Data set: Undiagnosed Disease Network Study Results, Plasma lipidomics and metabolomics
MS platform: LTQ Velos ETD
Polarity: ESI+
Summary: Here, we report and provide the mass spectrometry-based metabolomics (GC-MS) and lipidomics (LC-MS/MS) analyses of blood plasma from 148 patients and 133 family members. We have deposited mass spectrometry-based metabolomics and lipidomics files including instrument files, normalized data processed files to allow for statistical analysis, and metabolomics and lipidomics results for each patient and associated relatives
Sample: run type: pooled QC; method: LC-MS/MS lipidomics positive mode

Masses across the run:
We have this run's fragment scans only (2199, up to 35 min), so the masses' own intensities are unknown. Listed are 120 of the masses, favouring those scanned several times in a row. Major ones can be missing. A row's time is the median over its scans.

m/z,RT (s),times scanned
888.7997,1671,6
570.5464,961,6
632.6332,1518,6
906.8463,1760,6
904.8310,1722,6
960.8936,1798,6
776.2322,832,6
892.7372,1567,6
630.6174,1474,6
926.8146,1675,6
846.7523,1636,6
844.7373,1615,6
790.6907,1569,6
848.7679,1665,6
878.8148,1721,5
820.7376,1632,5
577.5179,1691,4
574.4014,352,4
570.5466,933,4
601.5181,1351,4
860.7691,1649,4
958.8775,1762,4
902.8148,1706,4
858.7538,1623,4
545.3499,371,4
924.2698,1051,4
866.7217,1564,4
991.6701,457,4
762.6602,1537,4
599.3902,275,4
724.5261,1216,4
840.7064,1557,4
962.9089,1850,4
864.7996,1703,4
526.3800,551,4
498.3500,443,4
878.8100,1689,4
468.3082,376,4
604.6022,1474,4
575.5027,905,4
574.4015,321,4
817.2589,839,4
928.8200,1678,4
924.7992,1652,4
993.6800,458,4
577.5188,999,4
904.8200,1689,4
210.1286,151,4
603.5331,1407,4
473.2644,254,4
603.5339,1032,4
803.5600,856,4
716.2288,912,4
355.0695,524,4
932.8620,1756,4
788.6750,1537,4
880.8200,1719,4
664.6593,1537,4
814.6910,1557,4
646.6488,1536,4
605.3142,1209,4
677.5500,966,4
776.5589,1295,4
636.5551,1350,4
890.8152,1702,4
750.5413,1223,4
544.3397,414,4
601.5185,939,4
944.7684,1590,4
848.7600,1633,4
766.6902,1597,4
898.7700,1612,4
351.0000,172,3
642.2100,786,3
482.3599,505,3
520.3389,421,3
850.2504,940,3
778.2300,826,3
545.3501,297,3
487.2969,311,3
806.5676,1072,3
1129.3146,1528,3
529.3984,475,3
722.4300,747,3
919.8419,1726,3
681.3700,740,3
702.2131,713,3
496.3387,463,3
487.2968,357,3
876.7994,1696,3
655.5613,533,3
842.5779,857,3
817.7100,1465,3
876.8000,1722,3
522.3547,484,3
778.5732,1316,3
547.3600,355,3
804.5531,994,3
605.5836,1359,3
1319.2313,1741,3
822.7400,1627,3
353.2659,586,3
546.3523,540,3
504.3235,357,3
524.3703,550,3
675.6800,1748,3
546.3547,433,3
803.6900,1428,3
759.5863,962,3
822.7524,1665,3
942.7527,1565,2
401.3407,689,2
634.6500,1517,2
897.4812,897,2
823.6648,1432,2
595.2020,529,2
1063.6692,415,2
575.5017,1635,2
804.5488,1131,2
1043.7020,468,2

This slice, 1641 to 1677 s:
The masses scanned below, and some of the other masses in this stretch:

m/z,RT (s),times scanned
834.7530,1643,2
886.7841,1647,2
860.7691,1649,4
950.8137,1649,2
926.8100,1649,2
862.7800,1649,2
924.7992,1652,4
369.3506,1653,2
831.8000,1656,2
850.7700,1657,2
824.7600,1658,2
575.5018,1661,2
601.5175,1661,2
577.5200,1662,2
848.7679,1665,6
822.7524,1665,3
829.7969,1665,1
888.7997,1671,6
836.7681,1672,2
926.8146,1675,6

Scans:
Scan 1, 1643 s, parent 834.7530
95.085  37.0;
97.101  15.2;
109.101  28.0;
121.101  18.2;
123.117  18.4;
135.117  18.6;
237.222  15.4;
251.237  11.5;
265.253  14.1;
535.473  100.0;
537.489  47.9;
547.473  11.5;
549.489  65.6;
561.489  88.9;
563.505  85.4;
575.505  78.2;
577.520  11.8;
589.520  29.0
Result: triacylglycerol; TG 49:2; C52H96O6; [M+NH4]+.
Assigned peaks:
  m/z 95.085 C7H11+
  m/z 97.101 C7H13+
  m/z 109.101 C8H13+
  m/z 121.101 C9H13+
  m/z 123.117 C9H15+
  m/z 135.117 C10H15+
  m/z 237.222 C16H29O+
  m/z 251.237 C17H31O+
  m/z 265.253 C18H33O+
  m/z 535.473 C34H63O4+
  m/z 537.489 C34H65O4+
  m/z 547.473 C35H63O4+
  m/z 549.489 C35H65O4+
  m/z 561.489 C36H65O4+
  m/z 563.505 C36H67O4+
  m/z 575.505 C37H67O4+
  m/z 577.520 C37H69O4+
  m/z 589.520 C38H69O4+

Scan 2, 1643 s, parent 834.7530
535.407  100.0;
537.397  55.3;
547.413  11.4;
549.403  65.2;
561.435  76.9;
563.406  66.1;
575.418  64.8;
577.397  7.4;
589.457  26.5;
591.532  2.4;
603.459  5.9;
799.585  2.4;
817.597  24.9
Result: Composition C52H100NO6+; not identified further. A better scan would help confirm this. Much of the strong signal is not assigned to this ion.

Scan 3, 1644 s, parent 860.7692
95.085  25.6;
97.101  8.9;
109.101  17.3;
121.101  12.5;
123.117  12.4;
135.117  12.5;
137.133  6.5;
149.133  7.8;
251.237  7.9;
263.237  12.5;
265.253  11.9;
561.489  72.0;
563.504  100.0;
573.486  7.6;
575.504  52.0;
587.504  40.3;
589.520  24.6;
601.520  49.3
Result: [M+NH4]+ of TG 51:3, C54H98O6 (rule-based lipid annotation).
Assigned peaks:
  m/z 95.085 C7H11+
  m/z 97.101 C7H13+
  m/z 109.101 C8H13+
  m/z 121.101 C9H13+
  m/z 123.117 C9H15+
  m/z 135.117 C10H15+
  m/z 137.133 C10H17+
  m/z 149.133 C11H17+
  m/z 251.237 C17H31O+
  m/z 263.237 C18H31O+
  m/z 265.253 C18H33O+
  m/z 561.489 C36H65O4+
  m/z 563.504 C36H67O4+
  m/z 573.486 C37H65O4+
  m/z 575.504 C37H67O4+
  m/z 587.504 C38H67O4+
  m/z 589.520 C38H69O4+
  m/z 601.520 C39H69O4+

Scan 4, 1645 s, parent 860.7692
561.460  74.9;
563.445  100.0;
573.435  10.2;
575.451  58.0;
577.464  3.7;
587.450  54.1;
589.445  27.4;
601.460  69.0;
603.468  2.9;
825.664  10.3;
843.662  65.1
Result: Ion formula probably C54H102NO6+. A better scan would help confirm this. Much of the strong signal is not assigned to this ion.

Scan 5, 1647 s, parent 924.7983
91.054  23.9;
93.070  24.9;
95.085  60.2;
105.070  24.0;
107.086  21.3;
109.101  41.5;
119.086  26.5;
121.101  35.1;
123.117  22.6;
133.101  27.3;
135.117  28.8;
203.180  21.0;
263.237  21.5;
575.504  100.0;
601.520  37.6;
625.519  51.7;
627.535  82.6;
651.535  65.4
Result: Level 3: TG 56:6 | C59H102O6 | [M+NH4]+.
Assigned peaks:
  m/z 91.054 C7H7+
  m/z 93.070 C7H9+
  m/z 95.085 C7H11+
  m/z 105.070 C8H9+
  m/z 107.086 C8H11+
  m/z 109.101 C8H13+
  m/z 119.086 C9H11+
  m/z 121.101 C9H13+
  m/z 123.117 C9H15+
  m/z 133.101 C10H13+
  m/z 135.117 C10H15+
  m/z 203.180 C15H23+
  m/z 263.237 C18H31O+
  m/z 575.504 C37H67O4+
  m/z 601.520 C39H69O4+
  m/z 625.519 C41H69O4+
  m/z 627.535 C41H71O4+
  m/z 651.535 C43H71O4+

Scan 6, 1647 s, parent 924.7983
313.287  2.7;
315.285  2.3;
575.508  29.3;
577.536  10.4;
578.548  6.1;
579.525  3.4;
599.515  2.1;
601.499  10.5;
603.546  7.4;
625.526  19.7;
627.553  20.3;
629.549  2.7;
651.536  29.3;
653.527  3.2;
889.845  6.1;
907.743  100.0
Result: Composition C59H106NO6+; not identified further. Much of the strong signal is not assigned to this ion.

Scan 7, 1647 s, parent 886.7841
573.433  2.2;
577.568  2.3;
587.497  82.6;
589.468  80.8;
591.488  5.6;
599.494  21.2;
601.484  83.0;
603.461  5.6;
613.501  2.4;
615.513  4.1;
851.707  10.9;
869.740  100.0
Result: Ion formula probably C56H104NO6+.

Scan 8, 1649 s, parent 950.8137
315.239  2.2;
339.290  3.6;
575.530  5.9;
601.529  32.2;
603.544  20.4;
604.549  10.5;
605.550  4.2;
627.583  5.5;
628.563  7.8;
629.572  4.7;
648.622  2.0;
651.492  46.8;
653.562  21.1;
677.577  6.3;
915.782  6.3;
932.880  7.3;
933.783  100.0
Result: Ion formula probably C61H108NO6+.

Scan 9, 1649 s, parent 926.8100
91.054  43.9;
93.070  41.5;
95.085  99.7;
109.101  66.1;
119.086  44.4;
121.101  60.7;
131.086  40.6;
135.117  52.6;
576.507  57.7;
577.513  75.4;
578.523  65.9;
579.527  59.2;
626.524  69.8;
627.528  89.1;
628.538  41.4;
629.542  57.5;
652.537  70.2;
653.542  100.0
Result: Composition C59H106NO6+; not identified further. Estimated probability 0.91. Class: Glycerolipids. The selected precursor is its M+2 isotope peak.

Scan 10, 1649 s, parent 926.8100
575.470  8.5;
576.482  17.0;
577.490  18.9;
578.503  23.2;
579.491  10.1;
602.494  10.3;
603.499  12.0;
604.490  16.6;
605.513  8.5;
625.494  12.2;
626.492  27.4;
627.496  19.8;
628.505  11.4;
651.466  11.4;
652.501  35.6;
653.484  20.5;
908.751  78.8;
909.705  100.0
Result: Ion formula probably C59H106NO6+. The selected precursor is its M+2 isotope peak.

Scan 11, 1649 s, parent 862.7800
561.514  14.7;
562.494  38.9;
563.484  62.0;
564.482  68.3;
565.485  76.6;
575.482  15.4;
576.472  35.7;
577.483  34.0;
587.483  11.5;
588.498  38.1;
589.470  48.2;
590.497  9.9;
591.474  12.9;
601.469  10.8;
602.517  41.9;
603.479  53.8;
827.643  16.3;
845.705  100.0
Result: Ion formula probably C54H102NO6+. The selected precursor is its M+2 isotope peak.

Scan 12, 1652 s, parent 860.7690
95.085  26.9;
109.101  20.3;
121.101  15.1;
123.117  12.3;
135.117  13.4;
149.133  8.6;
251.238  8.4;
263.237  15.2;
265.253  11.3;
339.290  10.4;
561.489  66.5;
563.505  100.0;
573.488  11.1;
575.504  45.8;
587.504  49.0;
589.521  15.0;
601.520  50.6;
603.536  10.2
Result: Lipid: TG 51:3 (C54H98O6, [M+NH4]+). Only the total of carbons and double bonds is known.
Assigned peaks:
  m/z 95.085 C7H11+
  m/z 109.101 C8H13+
  m/z 121.101 C9H13+
  m/z 123.117 C9H15+
  m/z 135.117 C10H15+
  m/z 149.133 C11H17+
  m/z 251.238 C17H31O+
  m/z 263.237 C18H31O+
  m/z 265.253 C18H33O+
  m/z 339.290 C21H39O3+
  m/z 561.489 C36H65O4+
  m/z 563.505 C36H67O4+
  m/z 573.488 C37H65O4+
  m/z 575.504 C37H67O4+
  m/z 587.504 C38H67O4+
  m/z 589.521 C38H69O4+
  m/z 601.520 C39H69O4+
  m/z 603.536 C39H71O4+

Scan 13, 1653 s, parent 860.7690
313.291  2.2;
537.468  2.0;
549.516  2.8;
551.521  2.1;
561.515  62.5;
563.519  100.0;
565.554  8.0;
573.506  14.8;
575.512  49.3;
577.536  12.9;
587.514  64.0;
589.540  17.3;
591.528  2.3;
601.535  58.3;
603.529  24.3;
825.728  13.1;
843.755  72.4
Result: Composition C54H102NO6+; not identified further.

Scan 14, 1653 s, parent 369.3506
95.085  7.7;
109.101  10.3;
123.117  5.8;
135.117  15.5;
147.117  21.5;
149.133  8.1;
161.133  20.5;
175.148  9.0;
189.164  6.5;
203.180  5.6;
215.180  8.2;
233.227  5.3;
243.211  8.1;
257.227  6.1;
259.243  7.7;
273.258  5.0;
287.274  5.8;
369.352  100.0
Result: Composition C27H45+; not identified further. Estimated probability 1.00. Class: Steroids and steroid derivatives.
Assigned peaks:
  m/z 95.085 C7H11+
  m/z 109.101 C8H13+
  m/z 123.117 C9H15+
  m/z 135.117 C10H15+
  m/z 147.117 C11H15+
  m/z 149.133 C11H17+
  m/z 161.133 C12H17+
  m/z 175.148 C13H19+
  m/z 189.164 C14H21+
  m/z 203.180 C15H23+
  m/z 215.180 C16H23+
  m/z 233.227 C17H29+
  m/z 243.211 C18H27+
  m/z 257.227 C19H29+
  m/z 259.243 C19H31+
  m/z 273.258 C20H33+
  m/z 287.274 C21H35+
  m/z 369.352 C27H45+ precursor

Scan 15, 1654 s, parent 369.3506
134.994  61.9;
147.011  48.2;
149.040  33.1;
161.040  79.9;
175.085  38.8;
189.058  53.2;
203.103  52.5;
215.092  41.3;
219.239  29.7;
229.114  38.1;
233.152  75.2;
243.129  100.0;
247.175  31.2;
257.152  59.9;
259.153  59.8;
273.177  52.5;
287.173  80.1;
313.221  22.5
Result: Composition C27H45+; not identified further. A better scan would help confirm this. Much of the strong signal is not assigned to this ion.

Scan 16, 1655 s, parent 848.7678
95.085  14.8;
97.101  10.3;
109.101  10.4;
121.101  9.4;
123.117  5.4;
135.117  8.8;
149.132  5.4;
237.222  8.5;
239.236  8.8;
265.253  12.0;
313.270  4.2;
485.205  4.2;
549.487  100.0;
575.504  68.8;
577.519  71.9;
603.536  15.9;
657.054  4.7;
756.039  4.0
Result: Level 3: TG 50:2 | C53H98O6 | [M+NH4]+. Sum composition; the individual chains are not resolved.
Assigned peaks:
  m/z 95.085 C7H11+
  m/z 97.101 C7H13+
  m/z 109.101 C8H13+
  m/z 121.101 C9H13+
  m/z 123.117 C9H15+
  m/z 135.117 C10H15+
  m/z 149.132 C11H17+
  m/z 237.222 C16H29O+
  m/z 239.236 C16H31O+
  m/z 265.253 C18H33O+
  m/z 549.487 C35H65O4+
  m/z 575.504 C37H67O4+
  m/z 577.519 C37H69O4+
  m/z 603.536 C39H71O4+

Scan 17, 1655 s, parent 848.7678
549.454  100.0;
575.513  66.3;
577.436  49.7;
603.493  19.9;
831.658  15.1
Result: Composition C53H102NO6+; not identified further. Estimated probability 0.96. Class: Glycerolipids. A better scan would help confirm this.
Assigned peaks:
  m/z 549.454 C34H61O5+

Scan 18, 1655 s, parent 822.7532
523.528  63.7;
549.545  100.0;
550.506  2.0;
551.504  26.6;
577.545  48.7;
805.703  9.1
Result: Ion formula probably C51H100NO6+.

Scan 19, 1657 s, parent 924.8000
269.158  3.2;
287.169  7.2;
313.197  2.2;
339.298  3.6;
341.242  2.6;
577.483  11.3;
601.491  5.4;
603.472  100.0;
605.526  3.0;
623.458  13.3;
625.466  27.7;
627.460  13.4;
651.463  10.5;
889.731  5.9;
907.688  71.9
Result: Ion formula probably C59H106NO6+. Much of the strong signal is not assigned to this ion.

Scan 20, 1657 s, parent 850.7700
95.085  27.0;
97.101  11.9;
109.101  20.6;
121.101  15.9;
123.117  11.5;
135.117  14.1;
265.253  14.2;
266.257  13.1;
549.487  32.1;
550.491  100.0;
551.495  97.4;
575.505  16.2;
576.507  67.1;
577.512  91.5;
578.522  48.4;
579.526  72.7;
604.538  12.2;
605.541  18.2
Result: By mass alone: 135.117 C10H15+, 123.117 C9H15+, 121.101 C9H13+, 109.101 C8H13+, 97.101 C7H13+, 95.085 C7H11+. Formula: undetermined. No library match.

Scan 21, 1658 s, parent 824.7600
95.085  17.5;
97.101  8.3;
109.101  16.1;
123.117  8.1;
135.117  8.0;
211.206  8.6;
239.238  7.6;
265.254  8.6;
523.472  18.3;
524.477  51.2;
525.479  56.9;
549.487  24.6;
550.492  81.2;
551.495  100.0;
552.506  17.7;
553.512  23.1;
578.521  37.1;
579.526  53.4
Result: Composition C51H100NO6+; not identified further. The selected precursor is its M+2 isotope peak.

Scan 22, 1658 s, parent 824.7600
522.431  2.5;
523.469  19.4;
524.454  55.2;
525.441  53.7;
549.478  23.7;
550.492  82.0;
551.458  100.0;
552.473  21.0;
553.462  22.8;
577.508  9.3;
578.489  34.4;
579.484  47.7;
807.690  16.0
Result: Ion formula probably C51H100NO6+. The selected precursor is its M+2 isotope peak.

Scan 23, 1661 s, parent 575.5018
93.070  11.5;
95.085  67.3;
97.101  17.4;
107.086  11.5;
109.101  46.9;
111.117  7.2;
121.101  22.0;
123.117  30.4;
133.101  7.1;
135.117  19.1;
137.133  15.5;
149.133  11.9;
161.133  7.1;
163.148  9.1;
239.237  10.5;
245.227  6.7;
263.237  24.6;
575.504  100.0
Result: Composition C37H67O4+; not identified further. Estimated probability 0.99.
Assigned peaks:
  m/z 93.070 C7H9+
  m/z 95.085 C7H11+
  m/z 97.101 C7H13+
  m/z 107.086 C8H11+
  m/z 109.101 C8H13+
  m/z 111.117 C8H15+
  m/z 121.101 C9H13+
  m/z 123.117 C9H15+
  m/z 133.101 C10H13+
  m/z 135.117 C10H15+
  m/z 137.133 C10H17+
  m/z 149.133 C11H17+
  m/z 161.133 C12H17+
  m/z 163.148 C12H19+
  m/z 239.237 C16H31O+
  m/z 245.227 C18H29+
  m/z 263.237 C18H31O+
  m/z 575.504 C37H67O4+ precursor

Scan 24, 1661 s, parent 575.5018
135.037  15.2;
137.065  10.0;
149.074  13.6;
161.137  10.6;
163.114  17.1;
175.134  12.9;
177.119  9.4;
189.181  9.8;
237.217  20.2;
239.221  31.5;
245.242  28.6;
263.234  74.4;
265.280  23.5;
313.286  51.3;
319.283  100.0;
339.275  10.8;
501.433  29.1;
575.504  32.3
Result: Ion formula probably C37H67O4+.

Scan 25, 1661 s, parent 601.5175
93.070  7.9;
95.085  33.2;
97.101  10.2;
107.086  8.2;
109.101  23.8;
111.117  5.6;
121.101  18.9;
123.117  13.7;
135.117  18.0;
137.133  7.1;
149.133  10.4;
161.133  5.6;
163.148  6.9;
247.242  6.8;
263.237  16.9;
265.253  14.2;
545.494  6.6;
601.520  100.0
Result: Ion formula probably C39H69O4+. Estimated probability 0.85.
Assigned peaks:
  m/z 93.070 C7H9+
  m/z 95.085 C7H11+
  m/z 97.101 C7H13+
  m/z 107.086 C8H11+
  m/z 109.101 C8H13+
  m/z 111.117 C8H15+
  m/z 121.101 C9H13+
  m/z 123.117 C9H15+
  m/z 135.117 C10H15+
  m/z 137.133 C10H17+
  m/z 149.133 C11H17+
  m/z 161.133 C12H17+
  m/z 163.148 C12H19+
  m/z 247.242 C18H31+
  m/z 263.237 C18H31O+
  m/z 265.253 C18H33O+
  m/z 545.494 C36H65O3+
  m/z 601.520 C39H69O4+ precursor

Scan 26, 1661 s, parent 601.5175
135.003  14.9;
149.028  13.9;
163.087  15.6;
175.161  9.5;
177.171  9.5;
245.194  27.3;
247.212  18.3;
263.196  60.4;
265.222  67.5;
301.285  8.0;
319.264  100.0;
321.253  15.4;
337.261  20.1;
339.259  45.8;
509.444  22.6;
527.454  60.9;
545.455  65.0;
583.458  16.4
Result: Ion formula probably C39H69O4+. Much of the strong signal is not assigned to this ion.

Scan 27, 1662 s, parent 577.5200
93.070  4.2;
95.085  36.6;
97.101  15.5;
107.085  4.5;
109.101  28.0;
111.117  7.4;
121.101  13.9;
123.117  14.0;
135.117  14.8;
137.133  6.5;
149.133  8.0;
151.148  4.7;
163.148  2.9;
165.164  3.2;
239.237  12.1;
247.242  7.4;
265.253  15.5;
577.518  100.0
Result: Composition C37H69O4+; not identified further. Estimated probability 1.00.
Assigned peaks:
  m/z 93.070 C7H9+
  m/z 95.085 C7H11+
  m/z 97.101 C7H13+
  m/z 107.085 C8H11+
  m/z 109.101 C8H13+
  m/z 111.117 C8H15+
  m/z 121.101 C9H13+
  m/z 123.117 C9H15+
  m/z 135.117 C10H15+
  m/z 137.133 C10H17+
  m/z 149.133 C11H17+
  m/z 151.148 C11H19+
  m/z 163.148 C12H19+
  m/z 165.164 C12H21+
  m/z 239.237 C16H31O+
  m/z 247.242 C18H31+
  m/z 265.253 C18H33O+
  m/z 577.518 C37H69O4+ precursor

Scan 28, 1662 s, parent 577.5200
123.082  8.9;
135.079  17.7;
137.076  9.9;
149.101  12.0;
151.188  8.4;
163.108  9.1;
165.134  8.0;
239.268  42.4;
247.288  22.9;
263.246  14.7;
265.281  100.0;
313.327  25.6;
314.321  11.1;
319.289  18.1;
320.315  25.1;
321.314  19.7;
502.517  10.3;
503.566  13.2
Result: Composition C37H69O4+; not identified further. A better scan would help confirm this. Much of the strong signal is not assigned to this ion.

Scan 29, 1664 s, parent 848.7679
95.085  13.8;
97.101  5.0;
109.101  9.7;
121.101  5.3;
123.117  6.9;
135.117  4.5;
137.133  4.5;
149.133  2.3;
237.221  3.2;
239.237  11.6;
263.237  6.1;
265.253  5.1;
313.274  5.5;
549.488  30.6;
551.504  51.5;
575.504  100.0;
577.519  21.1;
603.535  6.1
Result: triacylglycerol; TG 50:2; C53H98O6; [M+NH4]+. Only the total of carbons and double bonds is known.
Assigned peaks:
  m/z 95.085 C7H11+
  m/z 97.101 C7H13+
  m/z 109.101 C8H13+
  m/z 121.101 C9H13+
  m/z 123.117 C9H15+
  m/z 135.117 C10H15+
  m/z 137.133 C10H17+
  m/z 239.237 C16H31O+
  m/z 263.237 C18H31O+
  m/z 265.253 C18H33O+
  m/z 313.274 C19H37O3+
  m/z 549.488 C35H65O4+
  m/z 551.504 C35H67O4+
  m/z 575.504 C37H67O4+
  m/z 577.519 C37H69O4+
  m/z 603.535 C39H71O4+

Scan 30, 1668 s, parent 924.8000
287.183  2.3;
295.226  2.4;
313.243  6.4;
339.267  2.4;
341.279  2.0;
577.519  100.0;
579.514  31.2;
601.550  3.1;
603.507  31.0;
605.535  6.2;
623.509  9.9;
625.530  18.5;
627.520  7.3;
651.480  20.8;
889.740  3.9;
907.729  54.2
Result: C59H106NO6+; most likely C59H102O6 as [M+NH4]+. No structure assigned. Estimated probability 1.00.
Assigned peaks:
  m/z 577.519 C37H69O4+
  m/z 579.514 C40H67O2+

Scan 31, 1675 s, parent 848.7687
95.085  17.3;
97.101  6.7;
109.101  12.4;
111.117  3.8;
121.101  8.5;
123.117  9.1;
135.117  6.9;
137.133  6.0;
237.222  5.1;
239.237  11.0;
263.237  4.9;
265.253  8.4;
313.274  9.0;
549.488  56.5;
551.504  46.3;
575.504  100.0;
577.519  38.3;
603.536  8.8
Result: [M+NH4]+ of TG 50:2, C53H98O6 (rule-based lipid annotation). Only the total of carbons and double bonds is known.
Assigned peaks:
  m/z 95.085 C7H11+
  m/z 97.101 C7H13+
  m/z 109.101 C8H13+
  m/z 121.101 C9H13+
  m/z 123.117 C9H15+
  m/z 135.117 C10H15+
  m/z 137.133 C10H17+
  m/z 237.222 C16H29O+
  m/z 239.237 C16H31O+
  m/z 263.237 C18H31O+
  m/z 265.253 C18H33O+
  m/z 313.274 C19H37O3+
  m/z 549.488 C35H65O4+
  m/z 551.504 C35H67O4+
  m/z 575.504 C37H67O4+
  m/z 577.519 C37H69O4+
  m/z 603.536 C39H71O4+

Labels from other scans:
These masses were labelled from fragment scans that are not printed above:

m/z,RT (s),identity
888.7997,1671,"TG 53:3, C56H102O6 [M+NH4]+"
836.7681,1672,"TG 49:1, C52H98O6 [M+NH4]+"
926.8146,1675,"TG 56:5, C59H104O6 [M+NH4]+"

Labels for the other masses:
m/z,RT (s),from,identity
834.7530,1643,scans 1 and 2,"TG 49:2, C52H96O6 [M+NH4]+"
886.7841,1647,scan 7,tentatively C56H104NO6+
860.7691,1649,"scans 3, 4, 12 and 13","TG 51:3, C54H98O6 [M+NH4]+"
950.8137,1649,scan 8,tentatively C61H108NO6+
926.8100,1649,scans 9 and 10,perhaps an isotope peak of C59H106NO6+
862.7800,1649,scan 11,perhaps an isotope peak of C54H102NO6+
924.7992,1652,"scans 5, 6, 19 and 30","TG 56:6, C59H102O6 [M+NH4]+"
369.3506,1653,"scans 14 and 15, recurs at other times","C27H45+ (perhaps background, or a peak's tail)"
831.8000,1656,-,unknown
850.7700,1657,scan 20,unknown
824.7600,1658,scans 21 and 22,perhaps an isotope peak of C51H100NO6+
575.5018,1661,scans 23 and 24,C37H67O4+
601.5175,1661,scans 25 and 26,tentatively C39H69O4+
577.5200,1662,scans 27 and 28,C37H69O4+
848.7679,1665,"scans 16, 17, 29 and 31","TG 50:2, C53H98O6 [M+NH4]+"
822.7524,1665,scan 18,tentatively C51H100NO6+
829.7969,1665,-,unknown